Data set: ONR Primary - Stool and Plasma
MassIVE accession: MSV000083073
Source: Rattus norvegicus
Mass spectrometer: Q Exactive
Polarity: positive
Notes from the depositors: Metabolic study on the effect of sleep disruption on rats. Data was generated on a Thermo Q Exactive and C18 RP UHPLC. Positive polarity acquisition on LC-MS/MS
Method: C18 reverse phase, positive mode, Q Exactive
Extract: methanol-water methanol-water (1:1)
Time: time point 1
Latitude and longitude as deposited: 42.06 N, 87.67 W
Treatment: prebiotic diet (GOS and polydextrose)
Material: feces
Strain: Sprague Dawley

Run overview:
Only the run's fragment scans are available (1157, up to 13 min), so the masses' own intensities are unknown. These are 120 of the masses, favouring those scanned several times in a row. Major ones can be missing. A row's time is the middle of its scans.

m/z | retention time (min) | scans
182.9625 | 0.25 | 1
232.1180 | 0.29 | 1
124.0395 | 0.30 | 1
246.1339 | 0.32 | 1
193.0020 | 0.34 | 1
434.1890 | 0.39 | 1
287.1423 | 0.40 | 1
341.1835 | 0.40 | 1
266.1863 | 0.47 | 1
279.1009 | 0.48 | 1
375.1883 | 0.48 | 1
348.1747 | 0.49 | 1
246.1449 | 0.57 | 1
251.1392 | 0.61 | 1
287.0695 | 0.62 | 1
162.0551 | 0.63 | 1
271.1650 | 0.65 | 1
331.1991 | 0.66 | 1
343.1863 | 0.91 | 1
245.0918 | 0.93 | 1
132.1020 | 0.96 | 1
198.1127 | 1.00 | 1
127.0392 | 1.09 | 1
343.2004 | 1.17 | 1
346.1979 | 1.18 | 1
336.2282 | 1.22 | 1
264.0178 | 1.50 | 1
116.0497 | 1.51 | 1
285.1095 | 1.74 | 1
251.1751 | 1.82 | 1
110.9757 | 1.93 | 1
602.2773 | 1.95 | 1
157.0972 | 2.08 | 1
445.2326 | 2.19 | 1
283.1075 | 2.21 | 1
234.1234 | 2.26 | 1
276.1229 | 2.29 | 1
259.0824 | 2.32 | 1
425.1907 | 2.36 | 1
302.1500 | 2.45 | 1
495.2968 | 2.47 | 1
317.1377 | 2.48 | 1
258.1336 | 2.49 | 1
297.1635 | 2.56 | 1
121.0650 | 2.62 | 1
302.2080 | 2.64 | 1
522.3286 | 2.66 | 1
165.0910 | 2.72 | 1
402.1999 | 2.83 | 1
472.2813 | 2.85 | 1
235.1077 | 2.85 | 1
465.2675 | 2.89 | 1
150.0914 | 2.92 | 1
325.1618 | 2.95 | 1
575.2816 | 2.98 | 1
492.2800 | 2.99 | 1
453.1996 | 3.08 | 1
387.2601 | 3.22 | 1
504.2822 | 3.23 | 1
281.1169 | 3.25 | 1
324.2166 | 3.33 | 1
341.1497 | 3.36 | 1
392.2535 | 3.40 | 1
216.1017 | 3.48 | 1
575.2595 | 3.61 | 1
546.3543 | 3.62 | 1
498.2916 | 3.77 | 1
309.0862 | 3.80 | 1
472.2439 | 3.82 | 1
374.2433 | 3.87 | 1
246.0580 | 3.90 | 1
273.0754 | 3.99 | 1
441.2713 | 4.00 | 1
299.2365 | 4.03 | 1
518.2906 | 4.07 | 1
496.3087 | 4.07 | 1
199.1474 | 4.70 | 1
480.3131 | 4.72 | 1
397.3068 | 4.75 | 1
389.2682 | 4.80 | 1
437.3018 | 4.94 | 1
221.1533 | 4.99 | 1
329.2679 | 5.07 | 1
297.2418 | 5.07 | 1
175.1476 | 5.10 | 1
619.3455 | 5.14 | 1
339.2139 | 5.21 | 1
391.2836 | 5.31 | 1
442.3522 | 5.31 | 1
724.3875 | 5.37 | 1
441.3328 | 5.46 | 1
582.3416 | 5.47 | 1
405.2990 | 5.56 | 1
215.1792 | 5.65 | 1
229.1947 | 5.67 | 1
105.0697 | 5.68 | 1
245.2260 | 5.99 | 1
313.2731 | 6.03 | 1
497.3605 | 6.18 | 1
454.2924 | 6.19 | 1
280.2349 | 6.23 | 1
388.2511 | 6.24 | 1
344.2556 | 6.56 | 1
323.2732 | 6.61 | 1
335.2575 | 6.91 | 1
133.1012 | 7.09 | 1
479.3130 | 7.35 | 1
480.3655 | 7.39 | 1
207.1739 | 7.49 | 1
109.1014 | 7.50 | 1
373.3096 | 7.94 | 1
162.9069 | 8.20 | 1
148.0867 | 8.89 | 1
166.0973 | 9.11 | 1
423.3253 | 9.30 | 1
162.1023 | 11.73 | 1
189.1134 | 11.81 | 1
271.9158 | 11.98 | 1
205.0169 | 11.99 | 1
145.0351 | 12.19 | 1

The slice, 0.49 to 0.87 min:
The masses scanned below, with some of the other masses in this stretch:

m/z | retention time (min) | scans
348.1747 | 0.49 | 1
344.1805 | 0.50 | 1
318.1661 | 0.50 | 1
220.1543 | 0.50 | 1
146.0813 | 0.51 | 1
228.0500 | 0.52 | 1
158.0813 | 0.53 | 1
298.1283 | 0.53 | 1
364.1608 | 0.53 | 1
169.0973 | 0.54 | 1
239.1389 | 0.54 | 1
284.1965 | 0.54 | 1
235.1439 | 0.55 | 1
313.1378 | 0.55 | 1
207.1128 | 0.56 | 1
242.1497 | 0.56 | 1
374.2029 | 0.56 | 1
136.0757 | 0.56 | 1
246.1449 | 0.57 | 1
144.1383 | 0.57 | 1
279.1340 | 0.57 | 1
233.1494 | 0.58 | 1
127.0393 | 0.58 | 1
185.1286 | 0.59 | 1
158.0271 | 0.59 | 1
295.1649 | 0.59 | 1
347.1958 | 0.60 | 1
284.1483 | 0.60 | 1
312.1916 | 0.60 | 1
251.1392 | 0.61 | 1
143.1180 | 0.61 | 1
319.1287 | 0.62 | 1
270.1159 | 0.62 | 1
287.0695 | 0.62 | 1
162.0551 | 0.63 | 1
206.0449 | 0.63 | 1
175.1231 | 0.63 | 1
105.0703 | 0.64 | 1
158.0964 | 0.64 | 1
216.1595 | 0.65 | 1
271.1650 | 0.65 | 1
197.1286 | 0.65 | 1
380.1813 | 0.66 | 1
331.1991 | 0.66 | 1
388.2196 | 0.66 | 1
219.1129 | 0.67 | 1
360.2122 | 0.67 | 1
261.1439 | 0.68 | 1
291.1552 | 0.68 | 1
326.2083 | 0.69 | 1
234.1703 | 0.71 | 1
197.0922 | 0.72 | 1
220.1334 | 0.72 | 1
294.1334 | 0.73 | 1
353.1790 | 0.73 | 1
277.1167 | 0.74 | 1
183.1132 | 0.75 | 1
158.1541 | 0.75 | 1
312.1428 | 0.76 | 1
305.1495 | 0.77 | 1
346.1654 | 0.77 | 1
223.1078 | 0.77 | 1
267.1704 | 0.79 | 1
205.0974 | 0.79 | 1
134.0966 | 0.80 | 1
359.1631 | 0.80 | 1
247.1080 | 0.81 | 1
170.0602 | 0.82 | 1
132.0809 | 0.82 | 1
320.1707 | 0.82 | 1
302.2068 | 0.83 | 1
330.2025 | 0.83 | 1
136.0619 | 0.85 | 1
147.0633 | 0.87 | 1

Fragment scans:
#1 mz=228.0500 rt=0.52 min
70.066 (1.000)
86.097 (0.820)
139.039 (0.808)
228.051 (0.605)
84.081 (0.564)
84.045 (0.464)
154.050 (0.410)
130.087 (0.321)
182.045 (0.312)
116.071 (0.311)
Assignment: The ion is C9H10NO6+.

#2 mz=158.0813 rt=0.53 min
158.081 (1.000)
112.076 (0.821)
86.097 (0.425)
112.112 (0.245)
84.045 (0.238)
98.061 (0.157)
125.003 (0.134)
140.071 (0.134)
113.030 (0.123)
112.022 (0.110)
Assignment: The ion is C7H12NO3+. Estimated probability 1.00. Class: Carboxylic acids and derivatives.
Candidates, with the chance of each: 2-(ethylamino)pentanedioic acid, CCNC(CCC(=O)O)C(=O)O as [M+H-H2O]+ 0.10 | 1-ethyl-5-oxopyrrolidine-2-carboxylic acid, CCN1C(=O)CCC1C(=O)O as [M+H]+ 0.06 | none of these 0.84
Peak formulas, by exact mass: 158.081 C7H12NO3+ precursor | 140.071 C7H10NO2+ (loss of H2O) | 112.076 C6H10NO+ (loss of CH2O2) | 98.061 C5H8NO+ (loss of C2H4O2) | 86.097 C5H12N+ (loss of C2O3) | 84.045 C4H6NO+ (loss of C3H6O2)

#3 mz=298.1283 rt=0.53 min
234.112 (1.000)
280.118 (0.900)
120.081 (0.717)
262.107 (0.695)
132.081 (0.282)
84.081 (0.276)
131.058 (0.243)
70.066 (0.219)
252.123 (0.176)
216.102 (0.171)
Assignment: Likely formula C14H19NO6 ([M+H]+, ion C14H20NO6+). Estimated probability 0.96.
Candidates for C14H19NO6 [M+H]+, with the chance of each: O=C(O)C(Cc1ccccc1)NCC1(O)OCC(O)C1O 0.24 | O=C(O)C(Cc1ccccc1)NCC(=O)C(O)C(O)CO 0.19 | none of these 0.57
Peak formulas, by exact mass: 280.118 C14H18NO5+ (loss of H2O) | 262.107 C14H16NO4+ (loss of 2 H2O) | 252.123 C13H18NO4+ (loss of CH2O2) | 234.112 C13H16NO3+ (loss of CH2O2 + H2O) | 216.102 C13H14NO2+ | 132.081 C9H10N+ | 120.081 C8H10N+ | 84.081 C5H10N+ | 70.066 C4H8N+

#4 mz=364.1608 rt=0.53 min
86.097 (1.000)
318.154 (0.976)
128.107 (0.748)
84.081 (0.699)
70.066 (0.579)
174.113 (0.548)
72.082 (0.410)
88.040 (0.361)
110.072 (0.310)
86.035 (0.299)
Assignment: Formula candidates: C15H26NO9+, score 0.79. The first would be C15H25NO9 as [M+H]+. If C15H26NO9+: fragments: 318.154 C14H24NO7+, 174.113 C8H16NO3+, 128.107 C7H14NO+, 88.040 C3H6NO2+, 86.097 C5H12N+, 84.081 C5H10N+, 72.082 C4H10N+, 70.066 C4H8N+. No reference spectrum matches.

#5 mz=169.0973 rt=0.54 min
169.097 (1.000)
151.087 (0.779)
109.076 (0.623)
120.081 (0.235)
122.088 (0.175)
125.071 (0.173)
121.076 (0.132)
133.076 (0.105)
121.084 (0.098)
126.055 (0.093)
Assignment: Likely formula C8H12N2O2 ([M+H]+, ion C8H13N2O2+). Estimated probability 0.79.
Peak formulas, by exact mass: 169.097 C8H13N2O2+ precursor | 151.087 C8H11N2O+ (loss of H2O) | 133.076 C8H9N2+ (loss of 2 H2O) | 126.055 C6H8NO2+ (loss of C2H5N) | 125.071 C6H9N2O+ (loss of C2H4O) | 121.076 C7H9N2+ (loss of CH4O2) | 109.076 C6H9N2+ (loss of C2H4O2)

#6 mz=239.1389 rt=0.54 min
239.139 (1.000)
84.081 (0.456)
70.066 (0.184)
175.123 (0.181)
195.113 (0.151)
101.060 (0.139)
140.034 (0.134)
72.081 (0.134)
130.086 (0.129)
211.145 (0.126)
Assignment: The ion is C12H19N2O3+. Estimated probability 0.96.
Candidates for C12H18N2O3 [M+H]+, with the chance of each: 6-amino-2-(4-hydroxyanilino)hexanoic acid, NCCCCC(Nc1ccc(O)cc1)C(=O)O 0.05 | NC(CCCCNc1ccc(O)cc1)C(=O)O (in silico) 0.04 | NC(CCCCNC(=O)C1C=CC=C1)C(=O)O (in silico) 0.03 | none of these 0.88
Peak formulas, by exact mass: 239.139 C12H19N2O3+ precursor | 211.145 C11H19N2O2+ (loss of CO) | 195.113 C10H15N2O2+ (loss of C2H4O) | 175.123 C11H15N2+ (loss of CH2O2 + H2O) | 140.034 C6H6NO3+ (loss of C6H13N) | 130.086 C6H12NO2+ | 101.060 C5H9O2+ | 84.081 C5H10N+ | 72.081 C4H10N+ | 70.066 C4H8N+

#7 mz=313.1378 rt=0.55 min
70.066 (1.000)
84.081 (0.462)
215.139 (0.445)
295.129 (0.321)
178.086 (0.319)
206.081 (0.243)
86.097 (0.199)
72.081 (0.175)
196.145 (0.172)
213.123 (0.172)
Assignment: Ion formula probably C14H21N2O6+. Estimated probability 0.89.
Peak formulas, by exact mass: 295.129 C14H19N2O5+ (loss of H2O) | 215.139 C10H19N2O3+ (loss of C4H2O3) | 213.123 C10H17N2O3+ | 206.081 C11H12NO3+ | 178.086 C10H12NO2+ | 86.097 C5H12N+ | 84.081 C5H10N+ | 72.081 C4H10N+ | 70.066 C4H8N+

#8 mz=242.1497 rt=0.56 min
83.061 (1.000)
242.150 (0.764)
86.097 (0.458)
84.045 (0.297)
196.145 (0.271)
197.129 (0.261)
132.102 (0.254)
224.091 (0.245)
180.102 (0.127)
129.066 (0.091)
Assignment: The ion is C11H20N3O3+. Estimated probability 0.99. Class: Carboxylic acids and derivatives.
Candidates, with the chance of each: Gln-Leu, CC(C)CC(NC(=O)C(N)CCC(N)=O)C(=O)O as [M+H-H2O]+ 0.08 | CC(C)CC1NC(=O)C(CCC(N)=O)NC1=O as [M+H]+ 0.06 | Gln-Ile, CCC(C)C(NC(=O)C(N)CCC(N)=O)C(=O)O as [M+H-H2O]+ 0.03 | none of these 0.83
Peak formulas, by exact mass: 242.150 C11H20N3O3+ precursor | 197.129 C10H17N2O2+ (loss of CH3NO) | 196.145 C10H18N3O+ (loss of CH2O2) | 180.102 C10H14NO2+ (loss of CH6N2O) | 132.102 C6H14NO2+ | 129.066 C5H9N2O2+ | 86.097 C5H12N+ | 84.045 C4H6NO+ | 83.061 C4H7N2+

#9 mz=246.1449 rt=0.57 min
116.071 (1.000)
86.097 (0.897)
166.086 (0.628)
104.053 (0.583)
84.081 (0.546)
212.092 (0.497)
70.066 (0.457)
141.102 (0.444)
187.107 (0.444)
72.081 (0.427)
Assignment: Likely formula C10H19N3O4 ([M+H]+, ion C10H20N3O4+). Estimated probability 0.96. Class: Carboxylic acids and derivatives.
Candidates for C10H19N3O4 [M+H]+, with the chance of each: Asparaginyl-Isoleucine, CCC(C)C(NC(=O)C(N)CC(N)=O)C(=O)O 0.07 | Asn-Leu, CC(C)CC(NC(=O)C(N)CC(N)=O)C(=O)O 0.05 | none of these 0.88
Peak formulas, by exact mass: 187.107 C8H15N2O3+ (loss of C2H5NO) | 166.086 C9H12NO2+ | 141.102 C7H13N2O+ | 116.071 C5H10NO2+ | 86.097 C5H12N+ | 84.081 C5H10N+ | 72.081 C4H10N+ | 70.066 C4H8N+

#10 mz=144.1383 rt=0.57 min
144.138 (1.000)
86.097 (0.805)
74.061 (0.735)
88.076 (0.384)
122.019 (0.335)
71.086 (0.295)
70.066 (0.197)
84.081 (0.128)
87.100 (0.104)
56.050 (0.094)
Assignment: Likely formula C8H17NO ([M+H]+, ion C8H18NO+). Estimated probability 0.95.
Peak formulas, by exact mass: 144.138 C8H18NO+ precursor | 88.076 C4H10NO+ (loss of C4H8) | 86.097 C5H12N+ (loss of C3H6O) | 84.081 C5H10N+ (loss of C3H8O) | 74.061 C3H8NO+ (loss of C5H10) | 71.086 C5H11+ (loss of C3H7NO) | 70.066 C4H8N+ (loss of C4H10O) | 56.050 C3H6N+ (loss of C5H12O)

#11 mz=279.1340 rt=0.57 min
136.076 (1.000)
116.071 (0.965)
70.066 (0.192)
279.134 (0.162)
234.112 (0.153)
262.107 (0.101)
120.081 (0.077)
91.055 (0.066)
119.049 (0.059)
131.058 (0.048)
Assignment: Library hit: tyrosyl-proline; C14H18N2O4; [M+H]+; NC(Cc1ccc(O)cc1)C(=O)N1CCCC1C(=O)O.
Peak formulas, by exact mass: 279.134 C14H19N2O4+ precursor | 262.107 C14H16NO4+ (loss of NH3) | 234.112 C13H16NO3+ (loss of CH3NO) | 136.076 C8H10NO+ tyrosine immonium | 120.081 C8H10N+ phenylalanine immonium | 119.049 C8H7O+ | 116.071 C5H10NO2+ | 91.055 C7H7+ benzyl/tropylium | 70.066 C4H8N+ pyrrolinium (proline/pyrrolidine immonium)

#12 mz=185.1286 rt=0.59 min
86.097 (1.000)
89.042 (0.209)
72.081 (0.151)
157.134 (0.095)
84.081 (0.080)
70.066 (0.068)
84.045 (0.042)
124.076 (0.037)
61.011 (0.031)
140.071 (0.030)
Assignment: The ion is C9H17N2O2+. Estimated probability 1.00.
Peak formulas, by exact mass: 157.134 C8H17N2O+ (loss of CO) | 86.097 C5H12N+ (loss of C4H5NO2) | 84.081 C5H10N+ | 84.045 C4H6NO+ | 72.081 C4H10N+ | 70.066 C4H8N+

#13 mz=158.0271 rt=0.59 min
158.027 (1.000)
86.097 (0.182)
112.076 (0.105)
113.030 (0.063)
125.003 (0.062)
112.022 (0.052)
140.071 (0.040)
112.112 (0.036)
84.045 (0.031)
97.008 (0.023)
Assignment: Ion formula probably C6H8NO2S+.

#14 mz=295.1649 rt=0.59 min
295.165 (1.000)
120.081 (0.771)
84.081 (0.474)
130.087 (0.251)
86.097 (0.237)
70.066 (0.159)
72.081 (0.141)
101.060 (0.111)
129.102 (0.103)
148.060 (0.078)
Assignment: Likely formula C15H22N2O4 ([M+H]+, ion C15H23N2O4+). Estimated probability 0.70.
Candidates for C15H22N2O4 [M+H]+, with the chance of each: NCCCCC(NC(Cc1ccccc1)C(=O)O)C(=O)O 0.12 | none of these 0.88
Peak formulas, by exact mass: 295.165 C15H23N2O4+ precursor | 148.060 C5H10NO4+ | 130.087 C6H12NO2+ | 129.102 C6H13N2O+ | 120.081 C8H10N+ | 101.060 C5H9O2+ | 86.097 C5H12N+ | 84.081 C5H10N+ | 72.081 C4H10N+ | 70.066 C4H8N+

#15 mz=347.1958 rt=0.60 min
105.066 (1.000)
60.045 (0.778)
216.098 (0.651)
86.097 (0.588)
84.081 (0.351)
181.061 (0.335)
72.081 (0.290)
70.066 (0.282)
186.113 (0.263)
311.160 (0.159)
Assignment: Small ions: 105.066 C3H9N2O2+, 86.097 C5H12N+, 84.081 C5H10N+, 72.081 C4H10N+, 70.066 C4H8N+, 60.045 C2H6NO+. No formula scored well. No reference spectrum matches.

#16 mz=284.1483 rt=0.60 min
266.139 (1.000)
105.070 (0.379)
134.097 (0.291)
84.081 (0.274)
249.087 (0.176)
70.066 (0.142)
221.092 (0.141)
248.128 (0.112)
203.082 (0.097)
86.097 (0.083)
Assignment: Likely formula C14H21NO5 ([M+H]+, ion C14H22NO5+). Estimated probability 0.92.
Peak formulas, by exact mass: 266.139 C14H20NO4+ (loss of H2O) | 248.128 C14H18NO3+ (loss of 2 H2O) | 134.097 C9H12N+ | 105.070 C8H9+ | 86.097 C5H12N+ | 84.081 C5H10N+ | 70.066 C4H8N+

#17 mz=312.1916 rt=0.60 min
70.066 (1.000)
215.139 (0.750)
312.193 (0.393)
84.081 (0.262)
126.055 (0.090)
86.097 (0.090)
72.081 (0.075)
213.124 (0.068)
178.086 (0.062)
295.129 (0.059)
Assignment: Elutes with scan 14, and together they fit one molecule, C15H22N2O4, as [M+H]+ there and [M+NH4]+ here. That would make the ion C15H26N3O4+.
Peak formulas, by exact mass: 312.193 C15H26N3O4+ precursor | 215.139 C10H19N2O3+ (loss of C5H7NO) | 213.124 C10H17N2O3+ (loss of C5H9NO) | 178.086 C10H12NO2+ | 126.055 C6H8NO2+ | 86.097 C5H12N+ | 84.081 C5H10N+ | 72.081 C4H10N+ | 70.066 C4H8N+

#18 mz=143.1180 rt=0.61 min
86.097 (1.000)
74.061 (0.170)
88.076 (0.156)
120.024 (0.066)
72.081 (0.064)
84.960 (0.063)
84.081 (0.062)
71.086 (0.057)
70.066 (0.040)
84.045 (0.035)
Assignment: Likely formula C7H14N2O ([M+H]+, ion C7H15N2O+). Estimated probability 0.86. Class: Carboxylic acids and derivatives.
Peak formulas, by exact mass: 88.076 C4H10NO+ (loss of C3H5N) | 86.097 C5H12N+ (loss of C2H3NO) | 84.081 C5H10N+ (loss of C2H5NO) | 74.061 C3H8NO+ (loss of C4H7N) | 72.081 C4H10N+ (loss of C3H5NO) | 71.086 C5H11+ (loss of C2H4N2O) | 70.066 C4H8N+ (loss of C3H7NO)

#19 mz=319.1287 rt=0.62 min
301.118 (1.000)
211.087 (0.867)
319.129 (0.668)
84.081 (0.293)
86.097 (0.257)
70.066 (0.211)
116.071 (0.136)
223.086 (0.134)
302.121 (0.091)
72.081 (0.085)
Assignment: Likely metal adduct ion. Estimated probability 0.55.

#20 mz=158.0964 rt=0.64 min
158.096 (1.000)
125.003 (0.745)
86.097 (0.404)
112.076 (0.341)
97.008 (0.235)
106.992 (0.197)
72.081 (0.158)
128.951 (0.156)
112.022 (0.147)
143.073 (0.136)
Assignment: Ion formula probably C11H12N+. This ion alone may not settle the call.

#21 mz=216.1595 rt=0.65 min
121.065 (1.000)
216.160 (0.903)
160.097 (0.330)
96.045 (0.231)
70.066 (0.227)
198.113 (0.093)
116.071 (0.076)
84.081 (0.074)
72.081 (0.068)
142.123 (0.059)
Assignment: The ion is C11H22NO3+. Estimated probability 0.90.
Peak formulas, by exact mass: 216.160 C11H22NO3+ precursor | 160.097 C7H14NO3+ (loss of C4H8) | 142.123 C8H16NO+ (loss of C3H6O2) | 121.065 C8H9O+ | 116.071 C5H10NO2+ | 96.045 C5H6NO+ | 84.081 C5H10N+ | 72.081 C4H10N+ | 70.066 C4H8N+

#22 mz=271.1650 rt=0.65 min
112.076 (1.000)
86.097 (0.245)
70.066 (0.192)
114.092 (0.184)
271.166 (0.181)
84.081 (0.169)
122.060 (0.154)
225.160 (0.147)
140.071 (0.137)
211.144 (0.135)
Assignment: Likely formula C13H22N2O4 ([M+H]+, ion C13H23N2O4+). Estimated probability 0.92. Class: Carboxylic acids and derivatives.
Peak formulas, by exact mass: 271.166 C13H23N2O4+ precursor | 225.160 C12H21N2O2+ (loss of CH2O2) | 211.144 C11H19N2O2+ (loss of C2H4O2) | 140.071 C7H10NO2+ | 122.060 C7H8NO+ | 114.092 C6H12NO+ | 112.076 C6H10NO+ | 86.097 C5H12N+ | 84.081 C5H10N+ | 70.066 C4H8N+

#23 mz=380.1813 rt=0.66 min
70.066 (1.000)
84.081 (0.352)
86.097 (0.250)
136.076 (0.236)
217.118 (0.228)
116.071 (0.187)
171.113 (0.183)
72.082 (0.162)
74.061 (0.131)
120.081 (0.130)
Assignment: Likely formula C18H25N3O6 ([M+H]+, ion C18H26N3O6+). Estimated probability 0.97.
Candidates for C18H25N3O6 [M+H]+, with the chance of each: Tyr-Pro-Thr, CC(O)C(NC(=O)C1CCCN1C(=O)C(N)Cc1ccc(O)cc1)C(=O)O 0.49 | Thr-Pro-Tyr, CC(O)C(N)C(=O)N1CCCC1C(=O)NC(Cc1ccc(O)cc1)C(=O)O 0.04 | none of these 0.47
Peak formulas, by exact mass: 217.118 C9H17N2O4+ | 171.113 C8H15N2O2+ | 136.076 C8H10NO+ | 120.081 C8H10N+ | 116.071 C5H10NO2+ | 86.097 C5H12N+ | 84.081 C5H10N+ | 74.061 C3H8NO+ | 72.082 C4H10N+ | 70.066 C4H8N+

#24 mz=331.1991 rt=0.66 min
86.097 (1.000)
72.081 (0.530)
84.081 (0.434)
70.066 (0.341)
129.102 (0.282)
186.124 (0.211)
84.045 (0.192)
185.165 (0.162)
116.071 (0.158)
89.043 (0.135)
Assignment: Likely formula C14H26N4O5 ([M+H]+, ion C14H27N4O5+). Estimated probability 0.94.
Candidates for C14H26N4O5 [M+H]+, with the chance of each: Leu-Gln-Ala, CC(C)CC(N)C(=O)NC(CCC(N)=O)C(=O)NC(C)C(=O)O 0.16 | Ile-Gln-Ala, CCC(C)C(N)C(=O)NC(CCC(N)=O)C(=O)NC(C)C(=O)O 0.06 | none of these 0.78
Peak formulas, by exact mass: 186.124 C8H16N3O2+ | 185.165 C10H21N2O+ | 129.102 C6H13N2O+ | 116.071 C5H10NO2+ | 86.097 C5H12N+ | 84.081 C5H10N+ | 84.045 C4H6NO+ | 72.081 C4H10N+ | 70.066 C4H8N+

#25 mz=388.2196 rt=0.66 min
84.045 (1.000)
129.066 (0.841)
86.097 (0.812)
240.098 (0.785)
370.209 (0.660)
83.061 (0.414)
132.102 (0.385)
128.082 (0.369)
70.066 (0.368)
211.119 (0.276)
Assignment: Likely formula C16H29N5O6 ([M+H]+, ion C16H30N5O6+). Estimated probability 0.98.
Peak formulas, by exact mass: 370.209 C16H28N5O5+ (loss of H2O) | 240.098 C10H14N3O4+ | 211.119 C9H15N4O2+ | 132.102 C6H14NO2+ | 129.066 C5H9N2O2+ | 128.082 C5H10N3O+ | 86.097 C5H12N+ | 84.045 C4H6NO+ | 83.061 C4H7N2+ | 70.066 C4H8N+

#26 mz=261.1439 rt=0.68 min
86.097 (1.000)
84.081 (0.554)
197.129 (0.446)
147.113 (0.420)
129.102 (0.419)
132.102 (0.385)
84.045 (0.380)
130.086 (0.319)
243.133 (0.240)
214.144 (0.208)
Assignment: Likely formula C11H20N2O5 ([M+H]+, ion C11H21N2O5+). Estimated probability 0.95. Class: Carboxylic acids and derivatives.
Candidates for C11H20N2O5 [M+H]+, with the chance of each: Glu-Leu, CC(C)CC(NC(=O)C(N)CCC(=O)O)C(=O)O 0.18 | glutamylisoleucine, CCC(C)C(NC(=O)C(N)CCC(=O)O)C(=O)O 0.10 | none of these 0.72
Peak formulas, by exact mass: 197.129 C10H17N2O2+ (loss of CH2O2 + H2O) | 147.113 C6H15N2O2+ | 132.102 C6H14NO2+ | 130.086 C6H12NO2+ | 129.102 C6H13N2O+ | 86.097 C5H12N+ | 84.081 C5H10N+ | 84.045 C4H6NO+

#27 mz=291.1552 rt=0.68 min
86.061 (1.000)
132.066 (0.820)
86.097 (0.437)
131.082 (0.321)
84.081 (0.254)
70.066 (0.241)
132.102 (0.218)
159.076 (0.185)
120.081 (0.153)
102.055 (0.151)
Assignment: Likely formula C12H22N2O6 ([M+H]+, ion C12H23N2O6+). Estimated probability 0.98. Class: Carboxylic acids and derivatives.
Peak formulas, by exact mass: 159.076 C6H11N2O3+ | 132.102 C6H14NO2+ | 132.066 C5H10NO3+ | 131.082 C5H11N2O2+ | 120.081 C8H10N+ | 102.055 C4H8NO2+ | 86.097 C5H12N+ | 86.061 C4H8NO+ | 84.081 C5H10N+ | 70.066 C4H8N+

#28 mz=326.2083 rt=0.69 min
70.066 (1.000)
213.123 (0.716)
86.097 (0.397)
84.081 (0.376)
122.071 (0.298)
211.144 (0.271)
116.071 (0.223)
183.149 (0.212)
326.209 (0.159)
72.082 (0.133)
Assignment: Tentatively Ile-Pro-Pro, CCC(C)C(N)C(=O)N1CCCC1C(=O)N1CCCC1C(=O)O or a related isomer (C16H27N3O4, [M+H]+). Estimated probability 0.54. Class: Polypeptides.
Peak formulas, by exact mass: 326.209 C16H28N3O4+ precursor | 213.123 C10H17N2O3+ | 211.144 C11H19N2O2+ | 183.149 C10H19N2O+ | 122.071 C6H8N3+ | 116.071 C5H10NO2+ | 86.097 C5H12N+ | 84.081 C5H10N+ | 72.082 C4H10N+ | 70.066 C4H8N+

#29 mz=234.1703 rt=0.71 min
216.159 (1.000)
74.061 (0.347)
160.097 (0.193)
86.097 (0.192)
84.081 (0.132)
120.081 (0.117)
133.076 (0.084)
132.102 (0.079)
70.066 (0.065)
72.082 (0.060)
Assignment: Likely formula C11H23NO4 ([M+H]+, ion C11H24NO4+). Estimated probability 0.84.
Peak formulas, by exact mass: 216.159 C11H22NO3+ (loss of H2O) | 160.097 C7H14NO3+ (loss of C4H10O) | 132.102 C6H14NO2+ | 120.081 C8H10N+ | 86.097 C5H12N+ | 84.081 C5H10N+ | 74.061 C3H8NO+ | 72.082 C4H10N+ | 70.066 C4H8N+

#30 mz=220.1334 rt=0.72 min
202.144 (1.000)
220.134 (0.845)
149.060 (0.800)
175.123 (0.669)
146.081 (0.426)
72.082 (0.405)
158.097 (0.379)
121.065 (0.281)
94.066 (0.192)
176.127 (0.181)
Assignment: Ion formula probably C13H18NO2+. Estimated probability 0.69.
Peak formulas, by exact mass: 220.134 C13H18NO2+ precursor | 158.097 C11H12N+ (loss of C2H6O2) | 149.060 C9H9O2+ (loss of C4H9N) | 121.065 C8H9O+ (loss of C5H9NO) | 94.066 C6H8N+ | 72.082 C4H10N+

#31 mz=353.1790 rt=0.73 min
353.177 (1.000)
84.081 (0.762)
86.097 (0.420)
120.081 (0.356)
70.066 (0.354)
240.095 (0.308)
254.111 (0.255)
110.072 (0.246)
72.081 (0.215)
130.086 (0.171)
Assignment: Small ions: 130.086 C6H12NO2+, 120.081 C8H10N+, 110.072 C5H8N3+, 86.097 C5H12N+, 84.081 C5H10N+, 72.081 C4H10N+, 70.066 C4H8N+. No formula scored well. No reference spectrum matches.

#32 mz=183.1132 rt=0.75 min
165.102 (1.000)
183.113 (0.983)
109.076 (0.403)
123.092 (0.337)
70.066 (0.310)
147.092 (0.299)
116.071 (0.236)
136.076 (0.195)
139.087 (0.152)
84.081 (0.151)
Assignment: The ion is C9H15N2O2+. Estimated probability 0.97.
Peak formulas, by exact mass: 183.113 C9H15N2O2+ precursor | 165.102 C9H13N2O+ (loss of H2O) | 147.092 C9H11N2+ (loss of 2 H2O) | 139.087 C7H11N2O+ (loss of C2H4O) | 136.076 C8H10NO+ (loss of CH5NO) | 123.092 C7H11N2+ (loss of C2H4O2) | 116.071 C5H10NO2+ (loss of C4H5N) | 109.076 C6H9N2+ (loss of C3H6O2) | 84.081 C5H10N+ (loss of C4H5NO2) | 70.066 C4H8N+

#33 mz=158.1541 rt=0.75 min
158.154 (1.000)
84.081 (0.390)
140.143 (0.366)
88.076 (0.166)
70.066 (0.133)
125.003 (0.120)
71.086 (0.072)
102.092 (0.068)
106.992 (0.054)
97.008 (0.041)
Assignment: Likely formula C9H19NO ([M+H]+, ion C9H20NO+). Estimated probability 0.97.
Peak formulas, by exact mass: 158.154 C9H20NO+ precursor | 140.143 C9H18N+ (loss of H2O) | 102.092 C5H12NO+ (loss of C4H8) | 88.076 C4H10NO+ (loss of C5H10) | 84.081 C5H10N+ (loss of C4H10O) | 71.086 C5H11+ (loss of C4H9NO) | 70.066 C4H8N+ (loss of C5H12O)

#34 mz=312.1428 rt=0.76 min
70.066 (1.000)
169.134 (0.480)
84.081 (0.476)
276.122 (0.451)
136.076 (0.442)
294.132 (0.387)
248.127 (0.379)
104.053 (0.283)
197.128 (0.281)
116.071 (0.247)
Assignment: Likely formula C15H21NO6 ([M+H]+, ion C15H22NO6+). Estimated probability 0.94.
Peak formulas, by exact mass: 248.127 C14H18NO3+ (loss of CH2O2 + H2O) | 136.076 C8H10NO+ | 116.071 C5H10NO2+ | 84.081 C5H10N+ | 70.066 C4H8N+

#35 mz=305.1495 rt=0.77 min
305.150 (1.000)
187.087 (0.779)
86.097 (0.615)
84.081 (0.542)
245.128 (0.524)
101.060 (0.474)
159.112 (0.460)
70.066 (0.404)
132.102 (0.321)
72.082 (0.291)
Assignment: Ion formula probably C16H21N2O4+. This ion alone may not settle the call. Estimated probability 0.70.
Peak formulas, by exact mass: 305.150 C16H21N2O4+ precursor | 245.128 C14H17N2O2+ (loss of C2H4O2) | 187.087 C11H11N2O+ | 159.112 C7H15N2O2+ | 132.102 C6H14NO2+ | 101.060 C5H9O2+ | 86.097 C5H12N+ | 84.081 C5H10N+ | 72.082 C4H10N+ | 70.066 C4H8N+

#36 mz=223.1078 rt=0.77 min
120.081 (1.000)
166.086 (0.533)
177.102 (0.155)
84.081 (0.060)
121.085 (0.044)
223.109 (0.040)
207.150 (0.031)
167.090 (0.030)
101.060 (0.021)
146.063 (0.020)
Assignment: Glycyl-L-phenylalanine, C11H14N2O3, [M+H]+, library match (level 2). SMILES NCC(=O)NC(Cc1ccccc1)C(=O)O. (Organic acids and derivatives / Carboxylic acids and derivatives).
Peak formulas, by exact mass: 223.109 C11H15N2O3+ precursor | 177.102 C10H13N2O+ (loss of CH2O2) | 166.086 C9H12NO2+ (loss of C2H3NO) | 120.081 C8H10N+ phenylalanine immonium

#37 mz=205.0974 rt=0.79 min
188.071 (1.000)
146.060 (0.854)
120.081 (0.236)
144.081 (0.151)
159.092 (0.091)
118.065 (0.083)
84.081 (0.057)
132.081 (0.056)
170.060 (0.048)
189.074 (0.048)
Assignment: [M+H]+ of Tryptophan (C11H12N2O2); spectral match. NC(Cc1c[nH]c2ccccc12)C(=O)O Could also be O=C(O)CNCc1c[nH]c2ccccc12. Compound class: Indoles and derivatives.
Peak formulas, by exact mass: 188.071 C11H10NO2+ (loss of NH3) | 170.060 C11H8NO+ (loss of H2O + NH3) | 159.092 C10H11N2+ (loss of CH2O2) | 146.060 C9H8NO+ (loss of C2H5NO) | 144.081 C10H10N+ (loss of CH3NO2) | 132.081 C9H10N+ (loss of C2H3NO2) | 118.065 C8H8N+ (loss of C3H5NO2)

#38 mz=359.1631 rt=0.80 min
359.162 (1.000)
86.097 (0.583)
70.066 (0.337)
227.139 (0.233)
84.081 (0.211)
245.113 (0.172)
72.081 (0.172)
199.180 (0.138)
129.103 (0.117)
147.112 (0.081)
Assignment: Formula candidates: C16H27N2O5S+, score 0.50. The first would be C16H26N2O5S as [M+H]+. If C16H27N2O5S+: peaks explained: 245.113 C10H17N2O5+, 227.139 C11H19N2O3+, 199.180 C11H23N2O+, 147.112 C6H15N2O2+, 129.103 C6H13N2O+, 86.097 C5H12N+, 84.081 C5H10N+, 72.081 C4H10N+, 70.066 C4H8N+. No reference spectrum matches.

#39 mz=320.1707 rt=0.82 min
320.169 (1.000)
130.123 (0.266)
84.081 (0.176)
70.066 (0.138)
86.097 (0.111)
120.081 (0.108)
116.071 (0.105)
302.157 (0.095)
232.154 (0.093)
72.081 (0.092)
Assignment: Formula candidates: C14H26NO7+, score 0.85. The first would be C14H25NO7 as [M+H]+. If C14H26NO7+: assigned product ions: 232.154 C11H22NO4+, 130.123 C7H16NO+, 120.081 C8H10N+, 116.071 C5H10NO2+, 86.097 C5H12N+, 84.081 C5H10N+, 72.081 C4H10N+, 70.066 C4H8N+. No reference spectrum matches.

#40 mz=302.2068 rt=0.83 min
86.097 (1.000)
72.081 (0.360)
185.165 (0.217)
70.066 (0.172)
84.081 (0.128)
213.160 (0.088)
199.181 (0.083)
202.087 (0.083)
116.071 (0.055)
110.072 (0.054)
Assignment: Tentatively Ile-Val-Ala, CCC(C)C(N)C(=O)NC(C(=O)NC(C)C(=O)O)C(C)C or a related isomer (C14H27N3O4, [M+H]+). Estimated probability 0.50.
Candidates for C14H27N3O4 [M+H]+, with the chance of each: Ile-Val-Ala, CCC(C)C(N)C(=O)NC(C(=O)NC(C)C(=O)O)C(C)C 0.24 | Val-Ile-Ala, CCC(C)C(NC(=O)C(N)C(C)C)C(=O)NC(C)C(=O)O 0.04 | Leu-Val-Ala, CC(C)CC(N)C(=O)NC(C(=O)NC(C)C(=O)O)C(C)C 0.03 | none of these 0.69
Peak formulas, by exact mass: 213.160 C11H21N2O2+ (loss of C3H7NO2) | 199.181 C11H23N2O+ | 185.165 C10H21N2O+ | 116.071 C5H10NO2+ | 110.072 C5H8N3+ | 86.097 C5H12N+ | 84.081 C5H10N+ | 72.081 C4H10N+ | 70.066 C4H8N+

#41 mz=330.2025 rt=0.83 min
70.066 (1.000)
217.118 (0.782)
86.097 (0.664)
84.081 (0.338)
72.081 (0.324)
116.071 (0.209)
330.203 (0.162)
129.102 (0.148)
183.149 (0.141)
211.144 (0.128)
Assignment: Tentatively Ile-Pro-Thr, CCC(C)C(N)C(=O)N1CCCC1C(=O)NC(C(=O)O)C(C)O or a related isomer (C15H27N3O5, [M+H]+). Estimated probability 0.58. Class: Carboxylic acids and derivatives.
Peak formulas, by exact mass: 330.203 C15H28N3O5+ precursor | 217.118 C9H17N2O4+ | 211.144 C11H19N2O2+ | 183.149 C10H19N2O+ | 129.102 C6H13N2O+ | 116.071 C5H10NO2+ | 86.097 C5H12N+ | 84.081 C5H10N+ | 72.081 C4H10N+ | 70.066 C4H8N+

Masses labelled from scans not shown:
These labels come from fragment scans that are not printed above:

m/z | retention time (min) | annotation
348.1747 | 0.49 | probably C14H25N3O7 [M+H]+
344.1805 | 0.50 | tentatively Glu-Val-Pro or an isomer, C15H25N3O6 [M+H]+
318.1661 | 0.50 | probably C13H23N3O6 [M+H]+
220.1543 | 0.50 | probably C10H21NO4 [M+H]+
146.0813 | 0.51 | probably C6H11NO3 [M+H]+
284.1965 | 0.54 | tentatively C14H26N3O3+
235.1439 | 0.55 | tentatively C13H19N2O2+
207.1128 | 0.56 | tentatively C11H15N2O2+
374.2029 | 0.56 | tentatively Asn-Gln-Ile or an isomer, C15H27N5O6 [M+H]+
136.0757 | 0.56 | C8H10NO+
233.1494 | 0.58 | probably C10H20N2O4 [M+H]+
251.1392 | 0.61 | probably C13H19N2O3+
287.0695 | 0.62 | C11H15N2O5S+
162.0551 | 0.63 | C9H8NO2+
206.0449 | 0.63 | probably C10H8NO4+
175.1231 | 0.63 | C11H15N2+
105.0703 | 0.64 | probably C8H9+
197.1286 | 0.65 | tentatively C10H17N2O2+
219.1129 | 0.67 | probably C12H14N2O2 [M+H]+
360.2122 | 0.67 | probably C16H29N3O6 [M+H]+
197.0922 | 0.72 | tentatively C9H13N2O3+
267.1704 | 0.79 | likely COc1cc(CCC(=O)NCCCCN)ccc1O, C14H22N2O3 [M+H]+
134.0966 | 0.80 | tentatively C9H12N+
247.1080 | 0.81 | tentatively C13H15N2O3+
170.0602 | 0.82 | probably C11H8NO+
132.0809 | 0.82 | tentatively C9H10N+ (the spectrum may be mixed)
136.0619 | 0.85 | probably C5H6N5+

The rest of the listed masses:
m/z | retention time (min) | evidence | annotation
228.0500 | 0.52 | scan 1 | probably C9H10NO6+
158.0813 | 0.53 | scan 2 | C7H12NO3+
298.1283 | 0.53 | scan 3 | probably C14H19NO6 [M+H]+
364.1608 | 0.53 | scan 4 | no label
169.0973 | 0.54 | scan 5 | probably C8H12N2O2 [M+H]+
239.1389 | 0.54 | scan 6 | C12H19N2O3+
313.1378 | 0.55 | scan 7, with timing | tentatively C14H21N2O6+, though it may just be [2M+Na]+ of the molecule that gives 146.0813 (C6H11NO3)
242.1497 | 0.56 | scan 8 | C11H20N3O3+
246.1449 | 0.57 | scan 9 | probably C10H19N3O4 [M+H]+
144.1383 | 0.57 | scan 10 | probably C8H17NO [M+H]+
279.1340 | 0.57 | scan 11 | putatively tyrosyl-proline, C14H18N2O4 [M+H]+
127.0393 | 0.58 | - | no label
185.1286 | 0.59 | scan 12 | C9H17N2O2+
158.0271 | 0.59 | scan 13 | tentatively C6H8NO2S+
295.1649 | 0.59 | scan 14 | probably C15H22N2O4 [M+H]+
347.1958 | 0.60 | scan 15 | no label
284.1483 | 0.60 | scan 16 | probably C14H21NO5 [M+H]+
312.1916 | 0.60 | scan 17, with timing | probably [M+NH4]+ of the molecule that gives 295.1649 (C15H22N2O4)
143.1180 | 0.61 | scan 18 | probably C7H14N2O [M+H]+
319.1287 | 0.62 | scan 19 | probably a metal adduct ion
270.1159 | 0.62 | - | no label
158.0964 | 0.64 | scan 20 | tentatively C11H12N+
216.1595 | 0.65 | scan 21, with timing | probably [M+H-H2O]+ of the molecule that gives 234.1703 (C11H23NO4)
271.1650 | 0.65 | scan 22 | probably C13H22N2O4 [M+H]+
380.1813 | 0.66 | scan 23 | probably C18H25N3O6 [M+H]+
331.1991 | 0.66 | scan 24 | probably C14H26N4O5 [M+H]+
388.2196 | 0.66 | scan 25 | probably C16H29N5O6 [M+H]+
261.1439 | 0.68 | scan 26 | probably C11H20N2O5 [M+H]+
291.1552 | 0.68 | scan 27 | probably C12H22N2O6 [M+H]+
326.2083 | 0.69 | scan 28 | tentatively Ile-Pro-Pro or an isomer, C16H27N3O4 [M+H]+
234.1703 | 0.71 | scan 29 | probably C11H23NO4 [M+H]+
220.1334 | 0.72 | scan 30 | tentatively C13H18NO2+
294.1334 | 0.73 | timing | probably [M+H-H2O]+ of the molecule that gives 312.1428 (C15H21NO6)
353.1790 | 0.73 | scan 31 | no label
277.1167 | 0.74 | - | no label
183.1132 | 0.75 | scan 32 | C9H15N2O2+
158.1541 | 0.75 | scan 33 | probably C9H19NO [M+H]+
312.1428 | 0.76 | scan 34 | probably C15H21NO6 [M+H]+
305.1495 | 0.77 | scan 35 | tentatively C16H21N2O4+
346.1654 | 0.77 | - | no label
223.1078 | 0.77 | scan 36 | putatively Glycyl-L-phenylalanine, C11H14N2O3 [M+H]+
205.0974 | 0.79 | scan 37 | putatively Tryptophan or an isomer, C11H12N2O2 [M+H]+
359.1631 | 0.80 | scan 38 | no label
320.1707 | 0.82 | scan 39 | no label
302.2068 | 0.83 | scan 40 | tentatively Ile-Val-Ala or an isomer, C14H27N3O4 [M+H]+
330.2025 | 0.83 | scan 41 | tentatively Ile-Pro-Thr or an isomer, C15H27N3O5 [M+H]+
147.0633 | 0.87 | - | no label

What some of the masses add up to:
- At 0.59 min, 2 masses probably come from one molecule, C15H22N2O4: 295.1649 [M+H]+ and 312.1916 [M+NH4]+.
- At 0.71 min, 2 masses probably come from one molecule, C11H23NO4: 234.1703 [M+H]+ and 216.1595 [M+H-H2O]+.
- At 0.76 min, 2 masses probably come from one molecule, C15H21NO6: 312.1428 [M+H]+ and 294.1334 [M+H-H2O]+.